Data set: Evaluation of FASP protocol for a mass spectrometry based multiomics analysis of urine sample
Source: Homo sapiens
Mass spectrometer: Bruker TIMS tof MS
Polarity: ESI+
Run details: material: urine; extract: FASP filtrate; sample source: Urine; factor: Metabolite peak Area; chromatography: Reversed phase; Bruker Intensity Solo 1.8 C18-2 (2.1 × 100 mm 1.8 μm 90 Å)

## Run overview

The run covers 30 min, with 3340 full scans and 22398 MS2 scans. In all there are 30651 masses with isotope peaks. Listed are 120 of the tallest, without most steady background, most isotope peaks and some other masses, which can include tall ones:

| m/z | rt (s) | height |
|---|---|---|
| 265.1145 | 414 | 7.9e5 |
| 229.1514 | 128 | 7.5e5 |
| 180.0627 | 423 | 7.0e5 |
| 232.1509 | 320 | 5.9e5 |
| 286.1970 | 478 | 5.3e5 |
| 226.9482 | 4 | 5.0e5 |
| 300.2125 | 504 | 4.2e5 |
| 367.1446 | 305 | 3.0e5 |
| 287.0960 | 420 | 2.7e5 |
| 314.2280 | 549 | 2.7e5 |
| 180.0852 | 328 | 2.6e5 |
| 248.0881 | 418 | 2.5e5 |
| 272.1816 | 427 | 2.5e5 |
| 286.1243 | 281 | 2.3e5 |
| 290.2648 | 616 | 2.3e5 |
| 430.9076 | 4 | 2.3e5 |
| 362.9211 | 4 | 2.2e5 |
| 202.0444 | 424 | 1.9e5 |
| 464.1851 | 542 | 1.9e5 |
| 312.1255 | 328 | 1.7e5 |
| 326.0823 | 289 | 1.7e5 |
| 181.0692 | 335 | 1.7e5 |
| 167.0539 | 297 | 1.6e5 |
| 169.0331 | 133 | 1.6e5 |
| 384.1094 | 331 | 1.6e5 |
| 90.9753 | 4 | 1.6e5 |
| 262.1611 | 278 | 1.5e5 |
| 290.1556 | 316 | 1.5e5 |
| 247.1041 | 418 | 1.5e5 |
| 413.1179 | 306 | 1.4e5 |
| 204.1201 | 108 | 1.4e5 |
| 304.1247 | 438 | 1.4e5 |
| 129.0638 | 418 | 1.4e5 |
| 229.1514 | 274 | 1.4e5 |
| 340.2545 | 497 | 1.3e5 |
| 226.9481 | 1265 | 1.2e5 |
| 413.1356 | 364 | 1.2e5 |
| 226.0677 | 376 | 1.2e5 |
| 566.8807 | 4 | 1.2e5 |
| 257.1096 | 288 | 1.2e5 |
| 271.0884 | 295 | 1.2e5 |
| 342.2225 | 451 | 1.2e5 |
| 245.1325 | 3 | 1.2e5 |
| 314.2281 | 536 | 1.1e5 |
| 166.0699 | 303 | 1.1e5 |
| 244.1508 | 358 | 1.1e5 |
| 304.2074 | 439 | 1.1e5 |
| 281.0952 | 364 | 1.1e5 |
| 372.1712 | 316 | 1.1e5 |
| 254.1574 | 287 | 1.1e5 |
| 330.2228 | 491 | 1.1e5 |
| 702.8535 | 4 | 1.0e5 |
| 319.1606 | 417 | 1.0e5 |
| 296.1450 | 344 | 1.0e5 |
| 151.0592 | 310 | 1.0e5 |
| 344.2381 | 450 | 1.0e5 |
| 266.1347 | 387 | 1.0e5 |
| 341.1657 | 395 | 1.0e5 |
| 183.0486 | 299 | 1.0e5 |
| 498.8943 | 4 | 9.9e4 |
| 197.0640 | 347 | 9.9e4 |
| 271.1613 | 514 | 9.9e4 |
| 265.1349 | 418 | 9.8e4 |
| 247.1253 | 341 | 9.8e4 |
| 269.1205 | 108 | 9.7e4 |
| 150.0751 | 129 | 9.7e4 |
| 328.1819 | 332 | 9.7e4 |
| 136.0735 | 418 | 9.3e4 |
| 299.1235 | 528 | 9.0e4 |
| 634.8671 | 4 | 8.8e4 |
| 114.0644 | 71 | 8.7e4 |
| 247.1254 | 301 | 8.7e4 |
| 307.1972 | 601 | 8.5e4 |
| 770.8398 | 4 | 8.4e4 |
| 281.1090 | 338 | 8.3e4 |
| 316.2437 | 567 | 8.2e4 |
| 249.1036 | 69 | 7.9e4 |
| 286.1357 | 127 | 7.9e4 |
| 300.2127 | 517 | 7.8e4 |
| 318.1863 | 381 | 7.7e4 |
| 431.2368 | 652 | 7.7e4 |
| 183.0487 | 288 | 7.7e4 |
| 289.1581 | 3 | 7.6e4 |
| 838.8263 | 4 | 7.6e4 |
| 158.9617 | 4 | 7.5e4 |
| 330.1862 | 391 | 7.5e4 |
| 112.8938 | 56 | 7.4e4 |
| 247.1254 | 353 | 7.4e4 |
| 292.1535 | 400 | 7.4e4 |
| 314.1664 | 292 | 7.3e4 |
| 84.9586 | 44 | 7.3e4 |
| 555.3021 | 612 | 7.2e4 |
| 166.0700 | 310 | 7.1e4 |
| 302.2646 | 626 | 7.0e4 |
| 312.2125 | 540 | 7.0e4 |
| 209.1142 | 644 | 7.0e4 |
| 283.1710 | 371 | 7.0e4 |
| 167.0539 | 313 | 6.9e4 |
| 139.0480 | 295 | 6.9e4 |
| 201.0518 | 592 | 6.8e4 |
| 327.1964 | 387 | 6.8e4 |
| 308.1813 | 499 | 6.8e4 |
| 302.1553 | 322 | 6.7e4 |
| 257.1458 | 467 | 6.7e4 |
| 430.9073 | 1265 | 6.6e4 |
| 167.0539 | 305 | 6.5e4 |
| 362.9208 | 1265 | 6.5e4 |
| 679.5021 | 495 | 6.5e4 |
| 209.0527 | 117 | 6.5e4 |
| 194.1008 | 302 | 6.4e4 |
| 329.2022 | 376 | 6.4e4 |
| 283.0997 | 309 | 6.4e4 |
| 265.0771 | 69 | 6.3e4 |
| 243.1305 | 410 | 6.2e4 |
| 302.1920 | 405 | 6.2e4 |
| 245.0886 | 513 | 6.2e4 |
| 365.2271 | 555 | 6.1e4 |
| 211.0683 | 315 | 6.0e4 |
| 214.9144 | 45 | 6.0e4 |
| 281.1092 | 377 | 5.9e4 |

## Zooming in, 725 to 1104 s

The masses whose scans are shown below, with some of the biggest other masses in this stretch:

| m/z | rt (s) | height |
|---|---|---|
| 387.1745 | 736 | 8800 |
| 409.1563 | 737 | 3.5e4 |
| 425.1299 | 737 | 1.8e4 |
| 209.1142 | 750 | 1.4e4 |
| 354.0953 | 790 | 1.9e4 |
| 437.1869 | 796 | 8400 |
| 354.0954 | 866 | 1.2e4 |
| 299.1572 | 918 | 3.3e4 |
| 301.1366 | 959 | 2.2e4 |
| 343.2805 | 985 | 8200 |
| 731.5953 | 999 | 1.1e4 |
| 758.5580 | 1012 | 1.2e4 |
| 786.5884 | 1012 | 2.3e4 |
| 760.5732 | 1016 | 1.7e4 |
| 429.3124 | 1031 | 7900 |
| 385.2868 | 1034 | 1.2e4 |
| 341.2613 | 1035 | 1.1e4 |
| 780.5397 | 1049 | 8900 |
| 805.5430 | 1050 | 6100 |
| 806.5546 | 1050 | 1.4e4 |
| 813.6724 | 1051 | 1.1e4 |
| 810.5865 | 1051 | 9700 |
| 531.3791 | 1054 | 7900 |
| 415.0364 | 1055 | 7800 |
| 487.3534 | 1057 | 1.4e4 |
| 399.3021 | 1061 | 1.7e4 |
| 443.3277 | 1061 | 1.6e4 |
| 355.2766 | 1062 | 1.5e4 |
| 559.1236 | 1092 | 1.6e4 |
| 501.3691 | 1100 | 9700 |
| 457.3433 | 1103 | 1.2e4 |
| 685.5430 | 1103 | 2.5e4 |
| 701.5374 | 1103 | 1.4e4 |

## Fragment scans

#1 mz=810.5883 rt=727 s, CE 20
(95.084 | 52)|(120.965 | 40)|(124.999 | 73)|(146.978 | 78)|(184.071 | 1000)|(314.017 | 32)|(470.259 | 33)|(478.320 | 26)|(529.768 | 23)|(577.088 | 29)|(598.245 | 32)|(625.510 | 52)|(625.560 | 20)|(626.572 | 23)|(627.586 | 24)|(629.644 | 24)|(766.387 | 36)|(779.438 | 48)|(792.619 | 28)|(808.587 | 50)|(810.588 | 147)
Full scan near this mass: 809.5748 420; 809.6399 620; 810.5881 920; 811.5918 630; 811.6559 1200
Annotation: Likely the lipid PC 38:4 (C46H84NO8P, [M+H]+). Confidence 0.75.
Annotated peaks:
  95.084 C7H11+
  124.999 C2H6O4P+
  184.071 C5H15NO4P+
  810.588 precursor

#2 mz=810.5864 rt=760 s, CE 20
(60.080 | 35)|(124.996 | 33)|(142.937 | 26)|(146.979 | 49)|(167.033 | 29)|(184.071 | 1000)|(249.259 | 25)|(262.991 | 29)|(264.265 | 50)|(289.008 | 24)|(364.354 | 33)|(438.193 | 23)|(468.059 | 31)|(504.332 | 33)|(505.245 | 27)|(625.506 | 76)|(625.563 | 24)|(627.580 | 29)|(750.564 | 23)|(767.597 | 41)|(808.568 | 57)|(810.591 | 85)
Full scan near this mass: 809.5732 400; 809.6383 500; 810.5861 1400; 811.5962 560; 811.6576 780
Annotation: Likely formula C46H84NO8P ([M+H]+, ion C46H85NO8P+). Confidence 0.88. Class: Glycerophospholipids. A better scan would help confirm this.
Annotated peaks:
  184.071 C5H15NO4P+
  264.265 C18H34N+
  767.597 C45H84O7P+ loss of HNCO
  810.591 precursor

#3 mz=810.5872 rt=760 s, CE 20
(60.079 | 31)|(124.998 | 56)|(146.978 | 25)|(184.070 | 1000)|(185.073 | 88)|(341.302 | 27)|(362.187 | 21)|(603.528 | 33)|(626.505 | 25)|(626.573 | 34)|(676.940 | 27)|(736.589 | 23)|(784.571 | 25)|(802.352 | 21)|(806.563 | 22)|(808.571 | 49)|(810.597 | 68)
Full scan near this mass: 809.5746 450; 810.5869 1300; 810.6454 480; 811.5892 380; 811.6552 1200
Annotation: Likely formula C46H84NO8P ([M+H]+, ion C46H85NO8P+). Confidence 0.84. Class: Glycerophospholipids. A better scan would help confirm this. The spectrum may be mixed.
Annotated peaks:
  124.998 C2H6O4P+
  184.070 C5H15NO4P+
  810.597 precursor

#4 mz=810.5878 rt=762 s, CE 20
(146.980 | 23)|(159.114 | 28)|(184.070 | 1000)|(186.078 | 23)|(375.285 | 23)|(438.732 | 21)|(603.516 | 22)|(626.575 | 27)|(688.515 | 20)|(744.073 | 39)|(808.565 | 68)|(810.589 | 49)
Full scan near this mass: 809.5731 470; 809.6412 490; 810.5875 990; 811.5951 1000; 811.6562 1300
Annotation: Likely the lipid PC 38:4 (C46H84NO8P, [M+H]+). Confidence 0.77.
Annotated peaks:
  184.070 C5H15NO4P+
  810.589 precursor

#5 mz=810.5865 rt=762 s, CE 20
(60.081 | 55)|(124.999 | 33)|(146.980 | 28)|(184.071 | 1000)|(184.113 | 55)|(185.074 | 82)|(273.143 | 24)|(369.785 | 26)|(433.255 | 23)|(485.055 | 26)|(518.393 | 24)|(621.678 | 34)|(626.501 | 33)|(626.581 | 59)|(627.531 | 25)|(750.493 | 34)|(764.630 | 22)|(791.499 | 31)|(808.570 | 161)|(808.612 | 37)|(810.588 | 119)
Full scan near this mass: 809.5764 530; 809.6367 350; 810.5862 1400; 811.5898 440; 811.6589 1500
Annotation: Likely formula C46H84NO8P ([M+H]+, ion C46H85NO8P+). Confidence 0.86. Class: Glycerophospholipids. A better scan would help confirm this.
Annotated peaks:
  60.081 C3H10N+
  184.071 C5H15NO4P+
  184.113 C13H14N+
  810.588 precursor

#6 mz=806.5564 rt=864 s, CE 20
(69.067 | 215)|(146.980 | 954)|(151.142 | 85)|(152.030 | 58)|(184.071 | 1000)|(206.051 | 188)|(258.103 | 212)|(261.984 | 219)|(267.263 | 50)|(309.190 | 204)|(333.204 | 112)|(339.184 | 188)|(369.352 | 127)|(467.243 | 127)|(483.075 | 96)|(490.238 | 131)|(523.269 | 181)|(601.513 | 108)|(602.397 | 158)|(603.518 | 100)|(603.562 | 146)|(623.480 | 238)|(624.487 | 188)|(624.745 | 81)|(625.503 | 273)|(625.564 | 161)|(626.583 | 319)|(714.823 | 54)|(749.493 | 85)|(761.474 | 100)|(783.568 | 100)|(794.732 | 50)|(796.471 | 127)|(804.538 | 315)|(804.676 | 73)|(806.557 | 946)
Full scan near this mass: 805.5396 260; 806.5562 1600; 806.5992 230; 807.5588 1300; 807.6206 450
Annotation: Tentatively the lipid PC 38:6 (C46H80NO8P, [M+H]+). A better scan would help confirm this. Confidence 0.67.
Annotated peaks:
  184.071 C5H15NO4P+
  333.204 C20H29O4+
  369.352 C27H45+
  806.557 precursor

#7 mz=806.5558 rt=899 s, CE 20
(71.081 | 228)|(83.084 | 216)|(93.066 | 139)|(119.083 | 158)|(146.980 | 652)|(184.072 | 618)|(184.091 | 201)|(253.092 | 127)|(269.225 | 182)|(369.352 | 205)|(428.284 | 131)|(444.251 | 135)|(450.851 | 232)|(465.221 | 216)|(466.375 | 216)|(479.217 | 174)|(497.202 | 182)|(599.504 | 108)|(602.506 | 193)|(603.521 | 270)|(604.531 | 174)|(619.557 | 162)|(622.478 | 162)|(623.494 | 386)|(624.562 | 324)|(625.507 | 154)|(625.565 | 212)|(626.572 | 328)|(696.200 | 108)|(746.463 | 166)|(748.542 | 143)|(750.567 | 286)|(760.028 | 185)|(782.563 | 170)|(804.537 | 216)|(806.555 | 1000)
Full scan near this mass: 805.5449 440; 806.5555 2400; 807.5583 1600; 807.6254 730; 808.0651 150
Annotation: The ion is C46H81NO8P+. Confidence 0.91. Class: Glycerophospholipids. A better scan would help confirm this.
Annotated peaks:
  83.084 C6H11+
  119.083 C9H11+
  184.072 C5H15NO4P+
  269.225 C20H29+
  369.352 C27H45+
  444.251 C22H39NO6P+
  479.217 C25H36O7P+
  599.504 C39H67O4+
  750.567 C44H81NO6P+ loss of C2O2

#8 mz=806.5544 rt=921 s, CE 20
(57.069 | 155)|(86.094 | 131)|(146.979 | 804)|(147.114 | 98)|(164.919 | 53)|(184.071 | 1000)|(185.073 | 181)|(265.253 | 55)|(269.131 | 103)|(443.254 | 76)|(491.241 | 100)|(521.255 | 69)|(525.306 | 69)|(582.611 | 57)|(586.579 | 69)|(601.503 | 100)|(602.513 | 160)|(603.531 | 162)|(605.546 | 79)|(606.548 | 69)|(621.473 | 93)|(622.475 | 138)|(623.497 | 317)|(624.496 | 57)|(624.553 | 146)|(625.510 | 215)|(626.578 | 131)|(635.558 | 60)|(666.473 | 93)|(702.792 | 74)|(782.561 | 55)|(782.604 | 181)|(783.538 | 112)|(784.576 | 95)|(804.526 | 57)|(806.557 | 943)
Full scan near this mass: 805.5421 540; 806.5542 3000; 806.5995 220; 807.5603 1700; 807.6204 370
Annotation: Tentatively the lipid PC 38:6 (C46H80NO8P, [M+H]+). A better scan would help confirm this. Confidence 0.62.
Annotated peaks:
  57.069 C4H9+
  86.094 C5H12N+
  147.114 C11H15+
  184.071 C5H15NO4P+
  265.253 C18H33O+
  602.513 C38H68NO4+
  603.531 C39H71O4+
  806.557 precursor

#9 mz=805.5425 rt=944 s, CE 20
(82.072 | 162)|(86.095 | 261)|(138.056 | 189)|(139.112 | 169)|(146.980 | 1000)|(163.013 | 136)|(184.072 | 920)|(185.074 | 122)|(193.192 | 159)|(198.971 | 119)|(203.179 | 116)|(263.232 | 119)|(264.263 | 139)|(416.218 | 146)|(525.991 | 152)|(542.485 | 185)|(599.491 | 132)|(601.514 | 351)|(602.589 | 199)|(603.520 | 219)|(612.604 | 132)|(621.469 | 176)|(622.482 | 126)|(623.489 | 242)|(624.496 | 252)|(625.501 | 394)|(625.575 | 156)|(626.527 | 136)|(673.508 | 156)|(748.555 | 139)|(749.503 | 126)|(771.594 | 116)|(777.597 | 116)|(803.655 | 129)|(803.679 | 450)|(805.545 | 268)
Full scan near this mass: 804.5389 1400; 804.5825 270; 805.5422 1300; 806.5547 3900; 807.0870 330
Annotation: Precursor loses C5H8O4 to 673.508. Fragments with one fitting formula: 86.095 C5H12N+. No confident formula. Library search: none.

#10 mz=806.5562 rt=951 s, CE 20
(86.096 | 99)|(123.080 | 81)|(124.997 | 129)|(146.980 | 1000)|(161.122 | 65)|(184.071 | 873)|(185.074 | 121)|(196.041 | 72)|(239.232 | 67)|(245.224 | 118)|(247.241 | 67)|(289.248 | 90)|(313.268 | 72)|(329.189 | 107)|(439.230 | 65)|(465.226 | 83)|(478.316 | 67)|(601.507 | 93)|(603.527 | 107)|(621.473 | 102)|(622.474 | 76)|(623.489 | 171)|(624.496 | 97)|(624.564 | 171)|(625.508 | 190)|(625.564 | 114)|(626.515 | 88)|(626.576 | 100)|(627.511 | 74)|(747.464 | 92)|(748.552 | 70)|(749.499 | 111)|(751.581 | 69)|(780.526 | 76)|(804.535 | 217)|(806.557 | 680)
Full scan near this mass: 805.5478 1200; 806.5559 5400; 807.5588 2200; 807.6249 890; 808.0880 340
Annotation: The ion is C46H81NO8P+. Confidence 0.91. Class: Glycerophospholipids. A better scan would help confirm this.
Annotated peaks:
  86.096 C5H12N+
  123.080 C8H11O+
  184.071 C5H15NO4P+
  245.224 C18H29+
  247.241 C18H31+
  289.248 C20H33O+
  748.552 C44H79NO6P+ loss of C2H2O2
  749.499 C43H74O8P+ loss of C3H7N
  806.557 precursor

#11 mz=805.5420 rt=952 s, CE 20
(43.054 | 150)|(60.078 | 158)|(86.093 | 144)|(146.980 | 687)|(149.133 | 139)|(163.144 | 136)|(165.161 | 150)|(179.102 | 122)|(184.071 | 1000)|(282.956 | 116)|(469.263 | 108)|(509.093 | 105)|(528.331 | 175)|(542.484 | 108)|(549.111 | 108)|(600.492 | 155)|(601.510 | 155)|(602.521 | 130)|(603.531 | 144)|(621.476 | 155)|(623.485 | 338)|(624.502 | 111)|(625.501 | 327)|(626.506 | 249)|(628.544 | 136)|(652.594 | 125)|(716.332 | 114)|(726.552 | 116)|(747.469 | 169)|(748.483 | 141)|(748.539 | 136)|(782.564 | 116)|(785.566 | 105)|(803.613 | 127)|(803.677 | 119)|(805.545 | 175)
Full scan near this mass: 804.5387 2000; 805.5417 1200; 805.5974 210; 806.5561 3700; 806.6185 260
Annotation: Fragments with one fitting formula: 149.133 C11H17+, 43.054 C3H7+. No confident formula. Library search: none. The spectrum may be mixed.

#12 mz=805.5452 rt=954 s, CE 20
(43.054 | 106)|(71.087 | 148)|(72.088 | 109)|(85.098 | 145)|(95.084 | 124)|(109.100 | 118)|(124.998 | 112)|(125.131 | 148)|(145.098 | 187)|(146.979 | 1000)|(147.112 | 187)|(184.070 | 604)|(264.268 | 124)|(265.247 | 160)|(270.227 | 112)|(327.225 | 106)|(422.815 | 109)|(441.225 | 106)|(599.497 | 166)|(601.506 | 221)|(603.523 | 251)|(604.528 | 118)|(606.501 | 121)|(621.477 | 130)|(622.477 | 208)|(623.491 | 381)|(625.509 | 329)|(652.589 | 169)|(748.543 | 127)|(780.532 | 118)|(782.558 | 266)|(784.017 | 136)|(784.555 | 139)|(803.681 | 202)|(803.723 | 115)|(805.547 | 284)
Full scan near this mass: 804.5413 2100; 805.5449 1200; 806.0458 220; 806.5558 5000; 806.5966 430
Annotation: Fragments with one fitting formula: 125.131 C9H17+, 43.054 C3H7+. No confident formula. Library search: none.

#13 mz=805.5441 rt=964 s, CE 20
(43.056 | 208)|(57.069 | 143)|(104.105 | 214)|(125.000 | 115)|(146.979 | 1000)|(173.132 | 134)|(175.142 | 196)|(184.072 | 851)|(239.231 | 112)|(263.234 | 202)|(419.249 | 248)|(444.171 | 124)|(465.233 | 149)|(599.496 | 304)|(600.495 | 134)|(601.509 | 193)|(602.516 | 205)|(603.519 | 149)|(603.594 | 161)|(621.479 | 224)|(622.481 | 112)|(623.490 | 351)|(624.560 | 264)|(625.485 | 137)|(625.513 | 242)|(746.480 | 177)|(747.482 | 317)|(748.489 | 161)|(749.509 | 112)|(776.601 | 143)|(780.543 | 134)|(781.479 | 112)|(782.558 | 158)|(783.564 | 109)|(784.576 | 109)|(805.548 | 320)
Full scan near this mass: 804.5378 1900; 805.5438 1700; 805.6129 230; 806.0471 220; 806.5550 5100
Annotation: Best ion formula, uncertain: C46H79NO8P+. What was isolated is the M+1 isotope of that ion. Confidence 0.72.

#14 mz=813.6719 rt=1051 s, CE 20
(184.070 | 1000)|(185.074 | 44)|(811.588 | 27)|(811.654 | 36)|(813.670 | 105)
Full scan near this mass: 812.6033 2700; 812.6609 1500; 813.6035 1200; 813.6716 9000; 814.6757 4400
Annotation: [M+H]+ of SM 42:2;O2, C47H93N2O6P. Confidence 0.91.
Annotated peaks:
  184.070 C5H15NO4P+

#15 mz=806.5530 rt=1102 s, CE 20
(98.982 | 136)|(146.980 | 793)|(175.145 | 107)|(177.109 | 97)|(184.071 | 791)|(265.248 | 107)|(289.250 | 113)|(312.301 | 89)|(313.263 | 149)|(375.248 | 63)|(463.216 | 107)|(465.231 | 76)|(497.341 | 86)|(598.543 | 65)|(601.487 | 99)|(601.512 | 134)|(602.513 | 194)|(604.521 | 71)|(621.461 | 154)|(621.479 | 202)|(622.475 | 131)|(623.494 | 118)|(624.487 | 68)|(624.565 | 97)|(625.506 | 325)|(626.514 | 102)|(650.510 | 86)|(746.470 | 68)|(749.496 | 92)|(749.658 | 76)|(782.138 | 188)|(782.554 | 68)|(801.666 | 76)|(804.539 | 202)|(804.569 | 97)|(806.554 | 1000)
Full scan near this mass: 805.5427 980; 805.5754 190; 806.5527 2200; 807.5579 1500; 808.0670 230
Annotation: Best ion formula, uncertain: C44H80NNaO8P+. What was isolated is the M+2 isotope of that ion. Confidence 0.63.

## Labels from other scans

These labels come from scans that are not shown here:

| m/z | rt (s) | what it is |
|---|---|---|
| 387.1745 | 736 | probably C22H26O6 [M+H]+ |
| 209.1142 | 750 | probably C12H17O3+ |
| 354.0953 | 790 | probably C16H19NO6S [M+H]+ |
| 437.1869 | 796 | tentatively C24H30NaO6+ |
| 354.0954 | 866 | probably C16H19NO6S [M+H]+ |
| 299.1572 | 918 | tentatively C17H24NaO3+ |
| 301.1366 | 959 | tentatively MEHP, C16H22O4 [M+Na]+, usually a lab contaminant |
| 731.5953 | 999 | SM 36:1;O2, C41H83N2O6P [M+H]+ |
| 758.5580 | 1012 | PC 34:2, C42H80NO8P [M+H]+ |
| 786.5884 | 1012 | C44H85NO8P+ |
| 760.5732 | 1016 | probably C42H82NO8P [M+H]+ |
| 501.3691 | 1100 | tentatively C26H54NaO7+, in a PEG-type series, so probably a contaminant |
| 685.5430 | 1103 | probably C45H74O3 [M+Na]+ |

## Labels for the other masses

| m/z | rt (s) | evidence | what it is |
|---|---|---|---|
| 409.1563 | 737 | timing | probably [M+Na]+ of the molecule that gives 387.1745 (C22H26O6) |
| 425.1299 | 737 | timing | probably [M+K]+ of the molecule that gives 387.1745 (C22H26O6) |
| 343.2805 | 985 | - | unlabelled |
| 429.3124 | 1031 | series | probably an ethoxylated polymer, in a series with steps of C2H4O |
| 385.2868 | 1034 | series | probably an ethoxylated polymer, in a series with steps of C2H4O |
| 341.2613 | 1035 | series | probably an ethoxylated polymer, in a series with steps of C2H4O |
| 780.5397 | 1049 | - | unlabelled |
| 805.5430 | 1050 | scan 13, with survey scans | probably an isotope peak of 804.5394 |
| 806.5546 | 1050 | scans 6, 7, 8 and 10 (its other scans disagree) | tentatively PC 38:6, C46H80NO8P [M+H]+ |
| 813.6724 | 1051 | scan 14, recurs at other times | SM 42:2;O2, C47H93N2O6P [M+H]+ (perhaps background, or a peak's tail) |
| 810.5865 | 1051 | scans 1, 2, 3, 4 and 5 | likely PC 38:4, C46H84NO8P [M+H]+ |
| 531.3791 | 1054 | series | probably an ethoxylated polymer, in a series with steps of C2H4O |
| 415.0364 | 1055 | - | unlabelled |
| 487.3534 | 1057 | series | probably an ethoxylated polymer, in a series with steps of C2H4O |
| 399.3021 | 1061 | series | probably an ethoxylated polymer, in a series with steps of C2H4O |
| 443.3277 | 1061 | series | probably an ethoxylated polymer, in a series with steps of C2H4O |
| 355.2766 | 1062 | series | probably an ethoxylated polymer, in a series with steps of C2H4O |
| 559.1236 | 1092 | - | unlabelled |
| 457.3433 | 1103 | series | probably an ethoxylated polymer, in a series with steps of C2H4O |
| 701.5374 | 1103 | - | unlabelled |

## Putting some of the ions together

- At 736 s, 3 masses probably come from one molecule, C22H26O6: 387.1745 [M+H]+, 409.1563 [M+Na]+ and 425.1299 [M+K]+.